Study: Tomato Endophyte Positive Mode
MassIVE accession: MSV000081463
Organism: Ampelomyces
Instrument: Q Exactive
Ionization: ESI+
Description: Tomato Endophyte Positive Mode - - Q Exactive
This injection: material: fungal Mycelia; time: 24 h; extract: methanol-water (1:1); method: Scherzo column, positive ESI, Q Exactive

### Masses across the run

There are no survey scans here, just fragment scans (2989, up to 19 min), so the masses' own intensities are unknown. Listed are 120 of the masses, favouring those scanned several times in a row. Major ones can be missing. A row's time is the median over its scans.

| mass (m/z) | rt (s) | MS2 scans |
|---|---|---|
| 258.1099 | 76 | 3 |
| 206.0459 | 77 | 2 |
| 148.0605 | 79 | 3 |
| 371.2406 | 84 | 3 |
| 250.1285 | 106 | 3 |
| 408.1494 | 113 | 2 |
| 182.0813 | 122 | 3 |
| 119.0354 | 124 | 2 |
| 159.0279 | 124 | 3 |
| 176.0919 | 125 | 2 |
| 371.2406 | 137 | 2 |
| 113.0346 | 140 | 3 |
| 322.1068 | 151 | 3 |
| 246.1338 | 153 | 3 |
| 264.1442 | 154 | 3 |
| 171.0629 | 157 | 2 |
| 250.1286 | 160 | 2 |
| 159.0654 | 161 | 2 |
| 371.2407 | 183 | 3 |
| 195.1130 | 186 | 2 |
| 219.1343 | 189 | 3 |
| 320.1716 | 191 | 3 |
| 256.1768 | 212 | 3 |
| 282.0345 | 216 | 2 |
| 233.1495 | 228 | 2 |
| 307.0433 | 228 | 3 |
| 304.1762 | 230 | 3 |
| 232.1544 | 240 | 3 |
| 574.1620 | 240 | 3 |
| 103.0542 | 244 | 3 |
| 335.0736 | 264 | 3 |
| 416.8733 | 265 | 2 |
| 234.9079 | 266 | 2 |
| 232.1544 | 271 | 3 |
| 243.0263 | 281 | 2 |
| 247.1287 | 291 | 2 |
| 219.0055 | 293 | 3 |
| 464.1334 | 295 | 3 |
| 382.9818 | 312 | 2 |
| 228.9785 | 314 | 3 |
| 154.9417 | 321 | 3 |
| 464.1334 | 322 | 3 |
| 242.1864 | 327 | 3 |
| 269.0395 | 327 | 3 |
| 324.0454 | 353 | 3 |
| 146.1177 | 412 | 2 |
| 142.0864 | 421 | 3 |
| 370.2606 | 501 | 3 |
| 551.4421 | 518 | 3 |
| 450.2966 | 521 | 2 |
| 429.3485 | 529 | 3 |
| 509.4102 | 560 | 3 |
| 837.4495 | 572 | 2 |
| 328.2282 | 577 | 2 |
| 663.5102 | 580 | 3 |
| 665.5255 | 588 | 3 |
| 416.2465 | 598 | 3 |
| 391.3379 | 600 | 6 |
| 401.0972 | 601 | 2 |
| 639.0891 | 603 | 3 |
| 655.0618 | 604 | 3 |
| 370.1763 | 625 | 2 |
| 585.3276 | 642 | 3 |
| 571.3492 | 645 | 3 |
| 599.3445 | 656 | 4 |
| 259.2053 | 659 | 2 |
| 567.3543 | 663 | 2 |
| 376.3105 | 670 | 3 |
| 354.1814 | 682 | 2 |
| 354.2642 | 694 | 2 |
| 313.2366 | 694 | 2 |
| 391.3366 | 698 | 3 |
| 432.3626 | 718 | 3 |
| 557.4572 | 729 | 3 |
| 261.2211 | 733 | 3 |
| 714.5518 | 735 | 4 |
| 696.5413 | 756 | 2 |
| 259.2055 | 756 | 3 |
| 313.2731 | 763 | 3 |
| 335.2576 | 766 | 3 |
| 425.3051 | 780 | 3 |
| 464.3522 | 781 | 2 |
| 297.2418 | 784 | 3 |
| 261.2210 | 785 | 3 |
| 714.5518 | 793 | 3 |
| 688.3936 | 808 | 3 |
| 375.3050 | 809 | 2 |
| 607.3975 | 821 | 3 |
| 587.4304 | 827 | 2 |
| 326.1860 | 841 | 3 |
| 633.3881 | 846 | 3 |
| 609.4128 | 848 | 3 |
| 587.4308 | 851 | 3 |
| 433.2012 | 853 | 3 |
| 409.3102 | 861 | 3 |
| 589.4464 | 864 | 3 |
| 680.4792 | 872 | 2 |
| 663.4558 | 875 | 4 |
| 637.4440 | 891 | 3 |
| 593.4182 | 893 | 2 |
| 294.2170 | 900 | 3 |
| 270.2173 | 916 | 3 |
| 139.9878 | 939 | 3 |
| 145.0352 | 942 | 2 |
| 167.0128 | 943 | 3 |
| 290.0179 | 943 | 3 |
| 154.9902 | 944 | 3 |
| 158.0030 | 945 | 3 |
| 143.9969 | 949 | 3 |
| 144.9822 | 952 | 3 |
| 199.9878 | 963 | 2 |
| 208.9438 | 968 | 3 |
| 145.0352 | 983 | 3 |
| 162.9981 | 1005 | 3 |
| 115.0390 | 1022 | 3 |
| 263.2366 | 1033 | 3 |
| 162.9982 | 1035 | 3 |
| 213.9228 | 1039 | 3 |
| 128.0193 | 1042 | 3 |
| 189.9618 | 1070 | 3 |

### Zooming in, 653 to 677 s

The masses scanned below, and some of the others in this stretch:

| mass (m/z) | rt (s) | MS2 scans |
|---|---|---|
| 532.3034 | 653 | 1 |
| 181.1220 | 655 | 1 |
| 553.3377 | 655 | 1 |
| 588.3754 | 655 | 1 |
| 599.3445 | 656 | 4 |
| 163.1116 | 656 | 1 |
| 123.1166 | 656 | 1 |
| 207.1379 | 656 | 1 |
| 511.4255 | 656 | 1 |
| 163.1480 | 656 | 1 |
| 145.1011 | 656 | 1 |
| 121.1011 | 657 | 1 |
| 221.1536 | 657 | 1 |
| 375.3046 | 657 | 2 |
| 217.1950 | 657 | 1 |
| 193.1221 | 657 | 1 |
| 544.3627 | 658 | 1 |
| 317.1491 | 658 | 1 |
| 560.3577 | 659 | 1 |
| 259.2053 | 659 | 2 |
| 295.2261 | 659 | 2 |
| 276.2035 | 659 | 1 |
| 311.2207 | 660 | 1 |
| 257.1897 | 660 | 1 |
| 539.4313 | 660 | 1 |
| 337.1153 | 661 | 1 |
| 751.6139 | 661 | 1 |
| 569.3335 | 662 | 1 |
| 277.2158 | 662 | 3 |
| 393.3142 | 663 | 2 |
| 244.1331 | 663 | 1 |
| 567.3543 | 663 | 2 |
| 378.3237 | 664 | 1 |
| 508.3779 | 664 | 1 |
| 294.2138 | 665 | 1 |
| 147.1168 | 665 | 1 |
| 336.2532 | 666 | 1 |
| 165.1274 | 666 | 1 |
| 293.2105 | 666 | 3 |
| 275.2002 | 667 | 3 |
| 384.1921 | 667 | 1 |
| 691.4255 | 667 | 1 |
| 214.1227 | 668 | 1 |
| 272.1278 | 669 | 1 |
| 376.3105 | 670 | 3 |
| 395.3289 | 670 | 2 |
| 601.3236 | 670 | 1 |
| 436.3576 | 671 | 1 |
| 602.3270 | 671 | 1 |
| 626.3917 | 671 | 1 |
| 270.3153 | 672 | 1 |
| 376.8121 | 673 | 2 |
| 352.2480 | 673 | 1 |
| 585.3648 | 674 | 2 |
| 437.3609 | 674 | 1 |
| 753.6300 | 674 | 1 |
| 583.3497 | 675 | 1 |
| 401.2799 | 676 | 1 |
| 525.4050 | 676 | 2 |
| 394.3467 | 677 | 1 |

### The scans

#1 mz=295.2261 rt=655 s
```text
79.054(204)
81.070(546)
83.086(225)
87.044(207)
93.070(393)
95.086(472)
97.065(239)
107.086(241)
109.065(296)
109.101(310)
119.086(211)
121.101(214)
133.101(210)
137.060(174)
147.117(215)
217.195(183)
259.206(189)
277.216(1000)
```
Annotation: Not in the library, but it fragments like FA 18:2;O offset by -2.0157 = -H2. 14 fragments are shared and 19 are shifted. So [M+H]+ of C18H30O3. The link is tentative.
Annotated peaks: 79.054 C6H7+; 81.070 C6H9+; 83.086 C6H11+; 93.070 C7H9+; 95.086 C7H11+; 97.065 C6H9O+ (C12H22O2 lost); 107.086 C8H11+ (C10H20O3 lost); 109.065 C7H9O+ (C11H22O2 lost); 109.101 C8H13+ (C10H18O3 lost); 119.086 C9H11+ (C9H20O3 lost); 121.101 C9H13+ (C9H18O3 lost); 133.101 C10H13+ (C8H18O3 lost); 147.117 C11H15+ (C7H16O3 lost); 259.206 C18H27O+ (2 H2O lost); 277.216 C18H29O2+ (H2O lost)

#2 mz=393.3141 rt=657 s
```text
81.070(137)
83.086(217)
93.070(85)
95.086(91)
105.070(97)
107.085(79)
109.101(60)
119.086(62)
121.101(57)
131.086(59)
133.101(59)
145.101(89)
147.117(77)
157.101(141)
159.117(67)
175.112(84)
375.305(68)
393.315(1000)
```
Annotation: Low-mass fragments fit 159.117 C12H15+, 157.101 C12H13+, 147.117 C11H15+, 145.101 C11H13+, 133.101 C10H13+, 131.086 C10H11+, 121.101 C9H13+, 119.086 C9H11+, 109.101 C8H13+, 107.085 C8H11+, 105.070 C8H9+, 95.086 C7H11+, 93.070 C7H9+, 83.086 C6H11+, 81.070 C6H9+.

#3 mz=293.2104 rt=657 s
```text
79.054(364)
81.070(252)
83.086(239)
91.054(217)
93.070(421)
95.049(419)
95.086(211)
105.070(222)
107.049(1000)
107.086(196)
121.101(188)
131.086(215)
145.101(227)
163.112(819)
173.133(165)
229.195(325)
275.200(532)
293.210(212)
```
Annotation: Ion formula C18H29O3+; adduct and structure open.
Annotated peaks: 79.054 C6H7+; 81.070 C6H9+; 83.086 C6H11+; 91.054 C7H7+; 93.070 C7H9+; 95.049 C6H7O+ (C12H22O2 lost); 95.086 C7H11+ (C11H18O3 lost); 105.070 C8H9+ (C10H20O3 lost); 107.049 C7H7O+ (C11H22O2 lost); 107.086 C8H11+ (C10H18O3 lost); 121.101 C9H13+ (C9H16O3 lost); 131.086 C10H11+ (C8H18O3 lost); 145.101 C11H13+ (C7H16O3 lost); 163.112 C11H15O+ (C7H14O2 lost); 173.133 C13H17+ (C5H12O3 lost); 229.195 C17H25+ (CH2O2 + H2O lost); 275.200 C18H27O2+ (H2O lost); 293.210 C18H29O3+ precursor

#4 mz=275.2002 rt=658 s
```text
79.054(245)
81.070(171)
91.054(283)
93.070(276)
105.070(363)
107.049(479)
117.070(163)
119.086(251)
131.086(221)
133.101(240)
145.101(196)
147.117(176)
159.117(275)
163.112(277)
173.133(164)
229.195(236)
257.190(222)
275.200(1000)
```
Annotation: Ion formula C18H27O2+; adduct and structure open.
Annotated peaks: 79.054 C6H7+ (C12H20O2 lost); 81.070 C6H9+ (C12H18O2 lost); 91.054 C7H7+ (C11H20O2 lost); 93.070 C7H9+ (C11H18O2 lost); 105.070 C8H9+ (C10H18O2 lost); 107.049 C7H7O+ (C11H20O lost); 117.070 C9H9+ (C9H18O2 lost); 119.086 C9H11+ (C9H16O2 lost); 131.086 C10H11+ (C8H16O2 lost); 133.101 C10H13+ (C8H14O2 lost); 145.101 C11H13+ (C7H14O2 lost); 147.117 C11H15+ (C7H12O2 lost); 159.117 C12H15+ (C6H12O2 lost); 163.112 C11H15O+ (C7H12O lost); 173.133 C13H17+ (C5H10O2 lost); 229.195 C17H25+ (CH2O2 lost); 257.190 C18H25O+ (H2O lost); 275.200 C18H27O2+ precursor

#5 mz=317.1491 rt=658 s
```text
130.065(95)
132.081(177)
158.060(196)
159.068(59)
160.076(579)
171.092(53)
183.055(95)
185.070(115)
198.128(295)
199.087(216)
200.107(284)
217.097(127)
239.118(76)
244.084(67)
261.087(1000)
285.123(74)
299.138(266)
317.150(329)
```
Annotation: C17H21N2O4+; most likely C17H20N2O4 as [M+H]+. No structure assigned.
Annotated peaks: 130.065 C9H8N+ (C8H13NO4 lost); 132.081 C9H10N+ (C8H11NO4 lost); 158.060 C10H8NO+ (C7H13NO3 lost); 160.076 C10H10NO+ (C7H11NO3 lost); 171.092 C11H11N2+ (C6H10O4 lost); 183.055 C11H7N2O+ (C6H14O3 lost); 185.070 C11H9N2O+ (C6H12O3 lost); 198.128 C14H16N+ (C3H5NO4 lost); 199.087 C12H11N2O+ (C5H10O3 lost); 200.107 C13H14NO+ (C4H7NO3 lost); 217.097 C12H13N2O2+ (C5H8O2 lost); 239.118 C15H15N2O+ (C2H6O3 lost); 261.087 C13H13N2O4+ (C4H8 lost); 285.123 C16H17N2O3+ (CH4O lost); 299.138 C17H19N2O3+ (H2O lost); 317.150 C17H21N2O4+ precursor

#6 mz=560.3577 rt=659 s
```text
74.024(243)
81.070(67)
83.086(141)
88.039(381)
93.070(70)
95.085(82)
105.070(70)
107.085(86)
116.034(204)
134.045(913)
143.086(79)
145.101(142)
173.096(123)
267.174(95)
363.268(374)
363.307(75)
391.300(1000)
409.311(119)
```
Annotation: C32H50NO7+; most likely C32H49NO7 as [M+H]+. No structure assigned.
Annotated peaks: 74.024 C2H4NO2+; 81.070 C6H9+; 83.086 C6H11+; 88.039 C3H6NO2+; 93.070 C7H9+; 95.085 C7H11+; 105.070 C8H9+; 107.085 C8H11+; 116.034 C4H6NO3+; 134.045 C4H8NO4+; 143.086 C11H11+; 145.101 C11H13+; 173.096 C12H13O+; 267.174 C19H23O+; 363.268 C26H35O+ (C6H15NO6 lost); 391.300 C28H39O+ (C4H11NO6 lost); 409.311 C28H41O2+ (C4H9NO5 lost)

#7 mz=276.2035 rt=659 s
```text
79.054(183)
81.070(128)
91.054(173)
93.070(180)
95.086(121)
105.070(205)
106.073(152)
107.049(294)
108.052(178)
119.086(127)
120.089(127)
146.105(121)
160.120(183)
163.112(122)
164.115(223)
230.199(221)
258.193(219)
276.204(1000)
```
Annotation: Ion formula C18H27O2+; adduct and structure open. The selected precursor is its M+1 isotope peak.

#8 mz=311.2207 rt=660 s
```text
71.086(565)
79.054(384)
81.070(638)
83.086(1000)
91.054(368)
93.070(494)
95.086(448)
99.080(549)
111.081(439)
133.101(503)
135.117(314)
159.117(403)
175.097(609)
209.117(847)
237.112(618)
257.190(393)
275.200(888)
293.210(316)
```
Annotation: Ion formula C18H31O4+; adduct and structure open.
Annotated peaks: 71.086 C5H11+; 79.054 C6H7+; 81.070 C6H9+; 83.086 C6H11+; 91.054 C7H7+; 93.070 C7H9+; 95.086 C7H11+; 99.080 C6H11O+; 111.081 C7H11O+; 133.101 C10H13+ (C8H18O4 lost); 135.117 C10H15+ (C8H16O4 lost); 159.117 C12H15+; 175.097 C8H15O4+ (C10H16 lost); 209.117 C12H17O3+ (C6H14O lost); 257.190 C18H25O+ (3 H2O lost); 275.200 C18H27O2+ (2 H2O lost); 293.210 C18H29O3+ (H2O lost)

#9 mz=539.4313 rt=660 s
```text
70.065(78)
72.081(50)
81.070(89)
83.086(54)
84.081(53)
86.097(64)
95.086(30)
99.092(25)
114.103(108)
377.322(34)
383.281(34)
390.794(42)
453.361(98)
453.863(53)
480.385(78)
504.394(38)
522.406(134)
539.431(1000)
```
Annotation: Ion formula probably C33H55N4O2+.
Annotated peaks: 70.065 C4H8N+; 72.081 C4H10N+; 81.070 C6H9+; 83.086 C6H11+; 84.081 C5H10N+; 86.097 C5H12N+; 95.086 C7H11+; 99.092 C5H11N2+; 114.103 C5H12N3+; 377.322 C28H41+ (C5H14N4O2 lost); 383.281 C23H35N4O+ (C10H20O lost); 480.385 C32H50NO2+ (CH5N3 lost); 504.394 C33H50N3O+ (H2O + NH3 lost); 522.406 C33H52N3O2+ (NH3 lost); 539.431 C33H55N4O2+ precursor

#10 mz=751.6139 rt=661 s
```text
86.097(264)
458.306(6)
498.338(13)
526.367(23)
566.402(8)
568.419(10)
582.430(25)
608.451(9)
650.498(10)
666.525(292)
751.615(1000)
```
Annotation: Low-mass fragments fit 86.097 C5H12N+. Formula candidates: C51H79N2O2+, score 0.12.

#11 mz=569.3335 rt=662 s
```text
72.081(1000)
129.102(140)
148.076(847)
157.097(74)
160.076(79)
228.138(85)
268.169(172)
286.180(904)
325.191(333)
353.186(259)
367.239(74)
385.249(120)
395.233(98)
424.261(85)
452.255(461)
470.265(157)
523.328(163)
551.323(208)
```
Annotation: C31H45N4O6+; most likely C31H44N4O6 as [M+H]+. No structure assigned.
Annotated peaks: 72.081 C4H10N+; 129.102 C6H13N2O+; 148.076 C9H10NO+; 157.097 C7H13N2O2+; 160.076 C10H10NO+; 228.138 C15H18NO+; 268.169 C18H22NO+; 286.180 C18H24NO2+; 325.191 C20H25N2O2+; 353.186 C21H25N2O3+; 367.239 C23H31N2O2+; 385.249 C23H33N2O3+ (C8H12N2O3 lost); 395.233 C24H31N2O3+ (C7H14N2O3 lost); 424.261 C25H34N3O3+ (C6H11NO3 lost); 452.255 C26H34N3O4+ (C5H11NO2 lost); 470.265 C26H36N3O5+ (C5H9NO lost); 523.328 C30H43N4O4+ (CH2O2 lost); 551.323 C31H43N4O5+ (H2O lost)

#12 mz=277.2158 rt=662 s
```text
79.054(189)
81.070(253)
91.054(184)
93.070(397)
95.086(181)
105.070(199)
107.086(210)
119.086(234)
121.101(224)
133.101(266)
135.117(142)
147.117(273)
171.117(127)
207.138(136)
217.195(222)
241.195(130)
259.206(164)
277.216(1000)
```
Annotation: Ion formula C18H29O2+; adduct and structure open.
Annotated peaks: 79.054 C6H7+ (C12H22O2 lost); 81.070 C6H9+ (C12H20O2 lost); 91.054 C7H7+ (C11H22O2 lost); 93.070 C7H9+ (C11H20O2 lost); 95.086 C7H11+ (C11H18O2 lost); 105.070 C8H9+ (C10H20O2 lost); 107.086 C8H11+ (C10H18O2 lost); 119.086 C9H11+ (C9H18O2 lost); 121.101 C9H13+ (C9H16O2 lost); 133.101 C10H13+ (C8H16O2 lost); 135.117 C10H15+ (C8H14O2 lost); 147.117 C11H15+ (C7H14O2 lost); 207.138 C13H19O2+ (C5H10 lost); 217.195 C16H25+ (C2H4O2 lost); 241.195 C18H25+ (2 H2O lost); 259.206 C18H27O+ (H2O lost); 277.216 C18H29O2+ precursor

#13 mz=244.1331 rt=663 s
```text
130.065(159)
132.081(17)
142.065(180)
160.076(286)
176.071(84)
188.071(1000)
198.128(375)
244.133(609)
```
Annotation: C15H18NO2+; most likely C15H17NO2 as [M+H]+. No structure assigned. Class: Indoles and derivatives.
Annotated peaks: 130.065 C9H8N+ (C6H10O2 lost); 142.065 C10H8N+ (C5H10O2 lost); 160.076 C10H10NO+ (C5H8O lost); 176.071 C10H10NO2+ (C5H8 lost); 188.071 C11H10NO2+ (C4H8 lost); 198.128 C14H16N+ (CH2O2 lost); 244.133 C15H18NO2+ precursor

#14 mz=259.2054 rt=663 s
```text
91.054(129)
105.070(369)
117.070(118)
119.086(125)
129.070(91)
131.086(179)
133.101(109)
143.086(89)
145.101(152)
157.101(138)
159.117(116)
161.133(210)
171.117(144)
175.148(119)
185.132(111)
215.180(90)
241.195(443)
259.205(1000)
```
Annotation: Ion formula C18H27O+; adduct and structure open.
Annotated peaks: 91.054 C7H7+ (C11H20O lost); 105.070 C8H9+ (C10H18O lost); 117.070 C9H9+ (C9H18O lost); 119.086 C9H11+ (C9H16O lost); 129.070 C10H9+ (C8H18O lost); 131.086 C10H11+ (C8H16O lost); 133.101 C10H13+ (C8H14O lost); 143.086 C11H11+ (C7H16O lost); 145.101 C11H13+ (C7H14O lost); 157.101 C12H13+ (C6H14O lost); 159.117 C12H15+ (C6H12O lost); 161.133 C12H17+ (C6H10O lost); 171.117 C13H15+ (C5H12O lost); 175.148 C13H19+ (C5H8O lost); 185.132 C14H17+ (C4H10O lost); 215.180 C16H23+ (C2H4O lost); 241.195 C18H25+ (H2O lost); 259.205 C18H27O+ precursor

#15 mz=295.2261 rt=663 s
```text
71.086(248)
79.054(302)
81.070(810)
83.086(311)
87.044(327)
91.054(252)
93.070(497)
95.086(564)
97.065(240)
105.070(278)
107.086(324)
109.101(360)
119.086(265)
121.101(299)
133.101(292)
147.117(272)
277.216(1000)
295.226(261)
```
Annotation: Ion formula C18H31O3+; adduct and structure open.
Annotated peaks: 71.086 C5H11+; 79.054 C6H7+; 81.070 C6H9+; 83.086 C6H11+; 87.044 C4H7O2+; 91.054 C7H7+; 93.070 C7H9+; 95.086 C7H11+; 97.065 C6H9O+ (C12H22O2 lost); 105.070 C8H9+ (C10H22O3 lost); 107.086 C8H11+ (C10H20O3 lost); 109.101 C8H13+ (C10H18O3 lost); 119.086 C9H11+ (C9H20O3 lost); 121.101 C9H13+ (C9H18O3 lost); 133.101 C10H13+ (C8H18O3 lost); 147.117 C11H15+ (C7H16O3 lost); 277.216 C18H29O2+ (H2O lost); 295.226 C18H31O3+ precursor

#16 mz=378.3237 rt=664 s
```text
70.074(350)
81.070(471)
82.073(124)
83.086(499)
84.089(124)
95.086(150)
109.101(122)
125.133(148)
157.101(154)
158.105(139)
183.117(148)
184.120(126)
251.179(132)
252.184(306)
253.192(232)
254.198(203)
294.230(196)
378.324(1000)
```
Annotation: Low-mass fragments fit 157.101 C12H13+, 125.133 C9H17+, 109.101 C8H13+, 95.086 C7H11+, 83.086 C6H11+, 81.070 C6H9+.

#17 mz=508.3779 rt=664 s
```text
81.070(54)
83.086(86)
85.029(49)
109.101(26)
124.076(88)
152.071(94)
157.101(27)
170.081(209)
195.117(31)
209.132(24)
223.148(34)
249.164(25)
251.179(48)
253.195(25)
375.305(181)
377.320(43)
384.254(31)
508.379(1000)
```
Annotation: Formula candidates: C33H50NO3+, score 0.83. If right, neutral C33H49NO3, [M+H]+. Under C33H50NO3+: assigned product ions: 384.254 C24H34NO3+, 377.320 C28H41+, 375.305 C28H39+, 253.195 C19H25+, 251.179 C19H23+, 249.164 C19H21+, 223.148 C17H19+, 209.132 C16H17+, 195.117 C15H15+, 170.081 C8H12NO3+, 157.101 C12H13+, 152.071 C8H10NO2+, 124.076 C7H10NO+, 109.101 C8H13+, 85.029 C4H5O2+, 83.086 C6H11+, 81.070 C6H9+.

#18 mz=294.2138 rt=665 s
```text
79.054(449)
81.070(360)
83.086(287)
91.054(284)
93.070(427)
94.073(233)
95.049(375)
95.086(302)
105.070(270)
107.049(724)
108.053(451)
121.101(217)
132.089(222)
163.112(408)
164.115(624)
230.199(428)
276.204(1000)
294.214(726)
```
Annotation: Ion formula probably C18H29O3+. The selected precursor is its M+1 isotope peak.

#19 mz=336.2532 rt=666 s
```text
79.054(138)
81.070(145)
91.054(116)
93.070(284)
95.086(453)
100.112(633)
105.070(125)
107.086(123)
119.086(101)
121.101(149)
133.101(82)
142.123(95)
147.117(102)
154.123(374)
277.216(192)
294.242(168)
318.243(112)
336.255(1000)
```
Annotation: Ion formula C20H34NO3+; adduct and structure open.
Annotated peaks: 79.054 C6H7+; 81.070 C6H9+; 91.054 C7H7+; 93.070 C7H9+; 95.086 C7H11+; 100.112 C6H14N+; 105.070 C8H9+; 107.086 C8H11+; 119.086 C9H11+; 121.101 C9H13+; 133.101 C10H13+; 142.123 C8H16NO+ (C12H18O2 lost); 147.117 C11H15+ (C9H19NO3 lost); 154.123 C9H16NO+ (C11H18O2 lost); 277.216 C18H29O2+ (C2H5NO lost); 294.242 C18H32NO2+ (C2H2O lost); 318.243 C20H32NO2+ (H2O lost); 336.255 C20H34NO3+ precursor

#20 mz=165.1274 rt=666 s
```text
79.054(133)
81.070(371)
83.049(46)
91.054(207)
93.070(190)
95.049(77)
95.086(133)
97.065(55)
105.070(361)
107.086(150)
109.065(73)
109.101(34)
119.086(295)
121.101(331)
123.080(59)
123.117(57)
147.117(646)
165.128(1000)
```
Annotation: Ion formula C11H17O+; adduct and structure open.
Annotated peaks: 79.054 C6H7+ (C5H10O lost); 81.070 C6H9+ (C5H8O lost); 83.049 C5H7O+ (C6H10 lost); 91.054 C7H7+ (C4H10O lost); 93.070 C7H9+ (C4H8O lost); 95.049 C6H7O+ (C5H10 lost); 95.086 C7H11+ (C4H6O lost); 97.065 C6H9O+ (C5H8 lost); 105.070 C8H9+ (C3H8O lost); 107.086 C8H11+ (C3H6O lost); 109.065 C7H9O+ (C4H8 lost); 109.101 C8H13+ (C3H4O lost); 119.086 C9H11+ (C2H6O lost); 121.101 C9H13+ (C2H4O lost); 123.080 C8H11O+ (C3H6 lost); 123.117 C9H15+ (C2H2O lost); 147.117 C11H15+ (H2O lost); 165.128 C11H17O+ precursor

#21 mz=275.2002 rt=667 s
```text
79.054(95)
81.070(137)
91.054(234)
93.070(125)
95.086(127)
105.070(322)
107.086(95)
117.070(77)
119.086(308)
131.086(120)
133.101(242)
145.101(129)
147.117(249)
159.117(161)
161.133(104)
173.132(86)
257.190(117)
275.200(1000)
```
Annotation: Ion formula C18H27O2+; adduct and structure open. Class: Fatty Acyls.
Annotated peaks: 79.054 C6H7+ (C12H20O2 lost); 81.070 C6H9+ (C12H18O2 lost); 91.054 C7H7+ (C11H20O2 lost); 93.070 C7H9+ (C11H18O2 lost); 95.086 C7H11+ (C11H16O2 lost); 105.070 C8H9+ (C10H18O2 lost); 107.086 C8H11+ (C10H16O2 lost); 117.070 C9H9+ (C9H18O2 lost); 119.086 C9H11+ (C9H16O2 lost); 131.086 C10H11+ (C8H16O2 lost); 133.101 C10H13+ (C8H14O2 lost); 145.101 C11H13+ (C7H14O2 lost); 147.117 C11H15+ (C7H12O2 lost); 159.117 C12H15+ (C6H12O2 lost); 161.133 C12H17+ (C6H10O2 lost); 173.132 C13H17+ (C5H10O2 lost); 257.190 C18H25O+ (H2O lost); 275.200 C18H27O2+ precursor

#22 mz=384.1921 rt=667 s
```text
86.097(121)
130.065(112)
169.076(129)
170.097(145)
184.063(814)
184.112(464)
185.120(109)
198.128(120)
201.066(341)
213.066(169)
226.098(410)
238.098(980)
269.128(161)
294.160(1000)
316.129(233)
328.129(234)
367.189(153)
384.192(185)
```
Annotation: Ion formula probably C21H26N3O4+.
Annotated peaks: 86.097 C5H12N+; 130.065 C9H8N+; 169.076 C11H9N2+; 170.097 C12H12N+; 184.063 C11H8N2O+•; 184.112 C13H14N+; 185.120 C13H15N+•; 198.128 C14H16N+ (C7H10N2O4 lost); 201.066 C11H9N2O2+ (C10H17NO2 lost); 213.066 C12H9N2O2+ (C9H17NO2 lost); 226.098 C13H12N3O+ (C8H14O3 lost); 238.098 C14H12N3O+ (C7H14O3 lost); 269.128 C16H17N2O2+ (C5H9NO2 lost); 294.160 C18H20N3O+ (C3H6O3 lost); 316.129 C16H18N3O4+ (C5H8 lost); 328.129 C17H18N3O4+ (C4H8 lost); 367.189 C21H25N3O3+•; 384.192 C21H26N3O4+ precursor

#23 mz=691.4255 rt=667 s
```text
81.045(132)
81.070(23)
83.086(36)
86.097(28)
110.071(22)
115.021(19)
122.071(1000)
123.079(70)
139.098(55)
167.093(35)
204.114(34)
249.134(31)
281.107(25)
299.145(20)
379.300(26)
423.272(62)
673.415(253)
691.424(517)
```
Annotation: Precursor loses H2O to 673.415. Low-mass fragments fit 139.098 C6H11N4+, 122.071 C6H8N3+, 81.045 C4H5N2+. Formula candidates: C34H60N4NaO9+, score 0.32.

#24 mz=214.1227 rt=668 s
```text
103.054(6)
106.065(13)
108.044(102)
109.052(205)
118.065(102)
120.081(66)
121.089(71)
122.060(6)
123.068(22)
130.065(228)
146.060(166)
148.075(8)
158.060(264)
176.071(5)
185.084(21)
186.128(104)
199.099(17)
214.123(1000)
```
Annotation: Ion formula C14H16NO+; adduct and structure open.
Ranked candidates for C14H15NO [M+H]+: 4-(2-ethylanilino)phenol, CCc1ccccc1Nc1ccc(O)cc1 (0.07); 4-(4-ethylanilino)phenol, CCc1ccc(Nc2ccc(O)cc2)cc1 (0.03); other (0.90)
Annotated peaks: 106.065 C7H8N+ (C7H8O lost); 108.044 C6H6NO+ (C8H10 lost); 109.052 C6H7NO+•; 118.065 C8H8N+ (C6H8O lost); 120.081 C8H10N+ (C6H6O lost); 121.089 C8H11N+•; 130.065 C9H8N+ (C5H8O lost); 146.060 C9H8NO+ (C5H8 lost); 158.060 C10H8NO+ (C4H8 lost); 186.128 C13H16N+ (CO lost); 214.123 C14H16NO+ precursor

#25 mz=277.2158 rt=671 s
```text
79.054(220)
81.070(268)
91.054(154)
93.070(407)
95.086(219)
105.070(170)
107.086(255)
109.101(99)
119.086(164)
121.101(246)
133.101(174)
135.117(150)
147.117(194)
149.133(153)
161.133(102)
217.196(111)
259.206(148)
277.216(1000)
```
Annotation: Ion formula C18H29O2+; adduct and structure open.
Annotated peaks: 79.054 C6H7+ (C12H22O2 lost); 81.070 C6H9+ (C12H20O2 lost); 91.054 C7H7+ (C11H22O2 lost); 93.070 C7H9+ (C11H20O2 lost); 95.086 C7H11+ (C11H18O2 lost); 105.070 C8H9+ (C10H20O2 lost); 107.086 C8H11+ (C10H18O2 lost); 109.101 C8H13+ (C10H16O2 lost); 119.086 C9H11+ (C9H18O2 lost); 121.101 C9H13+ (C9H16O2 lost); 133.101 C10H13+ (C8H16O2 lost); 135.117 C10H15+ (C8H14O2 lost); 147.117 C11H15+ (C7H14O2 lost); 149.133 C11H17+ (C7H12O2 lost); 161.133 C12H17+ (C6H12O2 lost); 217.196 C16H25+ (C2H4O2 lost); 259.206 C18H27O+ (H2O lost); 277.216 C18H29O2+ precursor

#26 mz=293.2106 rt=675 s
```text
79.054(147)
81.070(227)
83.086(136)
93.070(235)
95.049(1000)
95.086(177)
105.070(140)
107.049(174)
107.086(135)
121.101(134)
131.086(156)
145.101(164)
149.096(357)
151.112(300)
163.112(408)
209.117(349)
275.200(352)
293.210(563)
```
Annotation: Ion formula C18H29O3+; adduct and structure open.
Annotated peaks: 79.054 C6H7+; 81.070 C6H9+; 83.086 C6H11+; 93.070 C7H9+; 95.049 C6H7O+ (C12H22O2 lost); 95.086 C7H11+ (C11H18O3 lost); 105.070 C8H9+ (C10H20O3 lost); 107.049 C7H7O+ (C11H22O2 lost); 107.086 C8H11+ (C10H18O3 lost); 121.101 C9H13+ (C9H16O3 lost); 131.086 C10H11+ (C8H18O3 lost); 145.101 C11H13+ (C7H16O3 lost); 149.096 C10H13O+ (C8H16O2 lost); 151.112 C10H15O+ (C8H14O2 lost); 163.112 C11H15O+ (C7H14O2 lost); 209.117 C12H17O3+ (C6H12 lost); 275.200 C18H27O2+ (H2O lost); 293.210 C18H29O3+ precursor

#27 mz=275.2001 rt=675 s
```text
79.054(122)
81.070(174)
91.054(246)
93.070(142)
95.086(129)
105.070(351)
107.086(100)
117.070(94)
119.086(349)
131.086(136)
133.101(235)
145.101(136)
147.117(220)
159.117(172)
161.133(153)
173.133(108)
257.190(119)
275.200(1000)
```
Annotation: Ion formula C18H27O2+; adduct and structure open.
Annotated peaks: 79.054 C6H7+ (C12H20O2 lost); 81.070 C6H9+ (C12H18O2 lost); 91.054 C7H7+ (C11H20O2 lost); 93.070 C7H9+ (C11H18O2 lost); 95.086 C7H11+ (C11H16O2 lost); 105.070 C8H9+ (C10H18O2 lost); 107.086 C8H11+ (C10H16O2 lost); 117.070 C9H9+ (C9H18O2 lost); 119.086 C9H11+ (C9H16O2 lost); 131.086 C10H11+ (C8H16O2 lost); 133.101 C10H13+ (C8H14O2 lost); 145.101 C11H13+ (C7H14O2 lost); 147.117 C11H15+ (C7H12O2 lost); 159.117 C12H15+ (C6H12O2 lost); 161.133 C12H17+ (C6H10O2 lost); 173.133 C13H17+ (C5H10O2 lost); 257.190 C18H25O+ (H2O lost); 275.200 C18H27O2+ precursor

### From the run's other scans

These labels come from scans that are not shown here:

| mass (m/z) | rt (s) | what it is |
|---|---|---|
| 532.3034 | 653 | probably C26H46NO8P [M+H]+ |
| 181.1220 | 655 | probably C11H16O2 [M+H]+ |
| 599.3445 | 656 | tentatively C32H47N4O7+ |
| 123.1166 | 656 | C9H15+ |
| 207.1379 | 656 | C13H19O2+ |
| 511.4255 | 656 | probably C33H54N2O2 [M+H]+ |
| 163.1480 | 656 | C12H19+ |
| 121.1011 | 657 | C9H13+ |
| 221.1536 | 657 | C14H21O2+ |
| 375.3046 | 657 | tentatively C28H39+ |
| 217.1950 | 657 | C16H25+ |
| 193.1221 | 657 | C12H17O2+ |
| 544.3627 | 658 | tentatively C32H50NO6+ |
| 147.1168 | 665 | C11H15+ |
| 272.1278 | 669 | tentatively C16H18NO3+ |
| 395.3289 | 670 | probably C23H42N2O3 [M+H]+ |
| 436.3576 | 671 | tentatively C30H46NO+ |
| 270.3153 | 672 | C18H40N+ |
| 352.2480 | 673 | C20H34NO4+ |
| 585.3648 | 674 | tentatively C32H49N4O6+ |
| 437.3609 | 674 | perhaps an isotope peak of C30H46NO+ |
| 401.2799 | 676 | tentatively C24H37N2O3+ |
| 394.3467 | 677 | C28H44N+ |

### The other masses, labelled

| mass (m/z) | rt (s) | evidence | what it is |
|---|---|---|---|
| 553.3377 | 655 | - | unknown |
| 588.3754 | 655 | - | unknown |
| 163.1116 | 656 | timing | probably [M+H-H2O]+ of the molecule that gives 181.1220 (C11H16O2) |
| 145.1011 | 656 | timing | probably [M+H-2H2O]+ of the molecule that gives 181.1220 (C11H16O2) |
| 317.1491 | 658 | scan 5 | probably C17H20N2O4 [M+H]+ |
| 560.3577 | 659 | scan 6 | probably C32H49NO7 [M+H]+ |
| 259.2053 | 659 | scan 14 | C18H27O+ |
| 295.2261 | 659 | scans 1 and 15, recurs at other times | probably C18H30O3 [M+H]+ (perhaps background, or a peak's tail) |
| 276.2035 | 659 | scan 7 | perhaps an isotope peak of C18H27O2+ |
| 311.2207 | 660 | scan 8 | C18H31O4+ |
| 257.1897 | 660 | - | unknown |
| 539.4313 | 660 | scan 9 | tentatively C33H55N4O2+ |
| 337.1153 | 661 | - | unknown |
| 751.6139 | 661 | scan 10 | unknown |
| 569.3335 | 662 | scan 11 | probably C31H44N4O6 [M+H]+ |
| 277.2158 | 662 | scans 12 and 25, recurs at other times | C18H29O2+ (perhaps background, or a peak's tail) |
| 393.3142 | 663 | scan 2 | unknown |
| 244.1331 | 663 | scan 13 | probably C15H17NO2 [M+H]+ |
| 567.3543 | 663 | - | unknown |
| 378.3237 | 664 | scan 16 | unknown |
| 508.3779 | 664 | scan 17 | unknown |
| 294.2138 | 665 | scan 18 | perhaps an isotope peak of C18H29O3+ |
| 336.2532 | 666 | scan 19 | C20H34NO3+ |
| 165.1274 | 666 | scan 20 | C11H17O+ |
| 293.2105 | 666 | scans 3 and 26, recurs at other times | C18H29O3+ (perhaps background, or a peak's tail) |
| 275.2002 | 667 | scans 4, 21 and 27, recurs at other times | C18H27O2+ (perhaps background, or a peak's tail) |
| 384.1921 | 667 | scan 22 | tentatively C21H26N3O4+ |
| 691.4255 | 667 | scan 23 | unknown |
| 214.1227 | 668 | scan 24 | C14H16NO+ |
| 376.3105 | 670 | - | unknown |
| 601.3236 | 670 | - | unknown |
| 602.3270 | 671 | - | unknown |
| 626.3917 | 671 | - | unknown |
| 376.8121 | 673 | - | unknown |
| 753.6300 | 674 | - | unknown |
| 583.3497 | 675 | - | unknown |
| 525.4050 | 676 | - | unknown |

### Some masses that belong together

- At 655 s, 3 masses probably come from one molecule, C11H16O2: 181.1220 [M+H]+, 163.1116 [M+H-H2O]+ and 145.1011 [M+H-2H2O]+.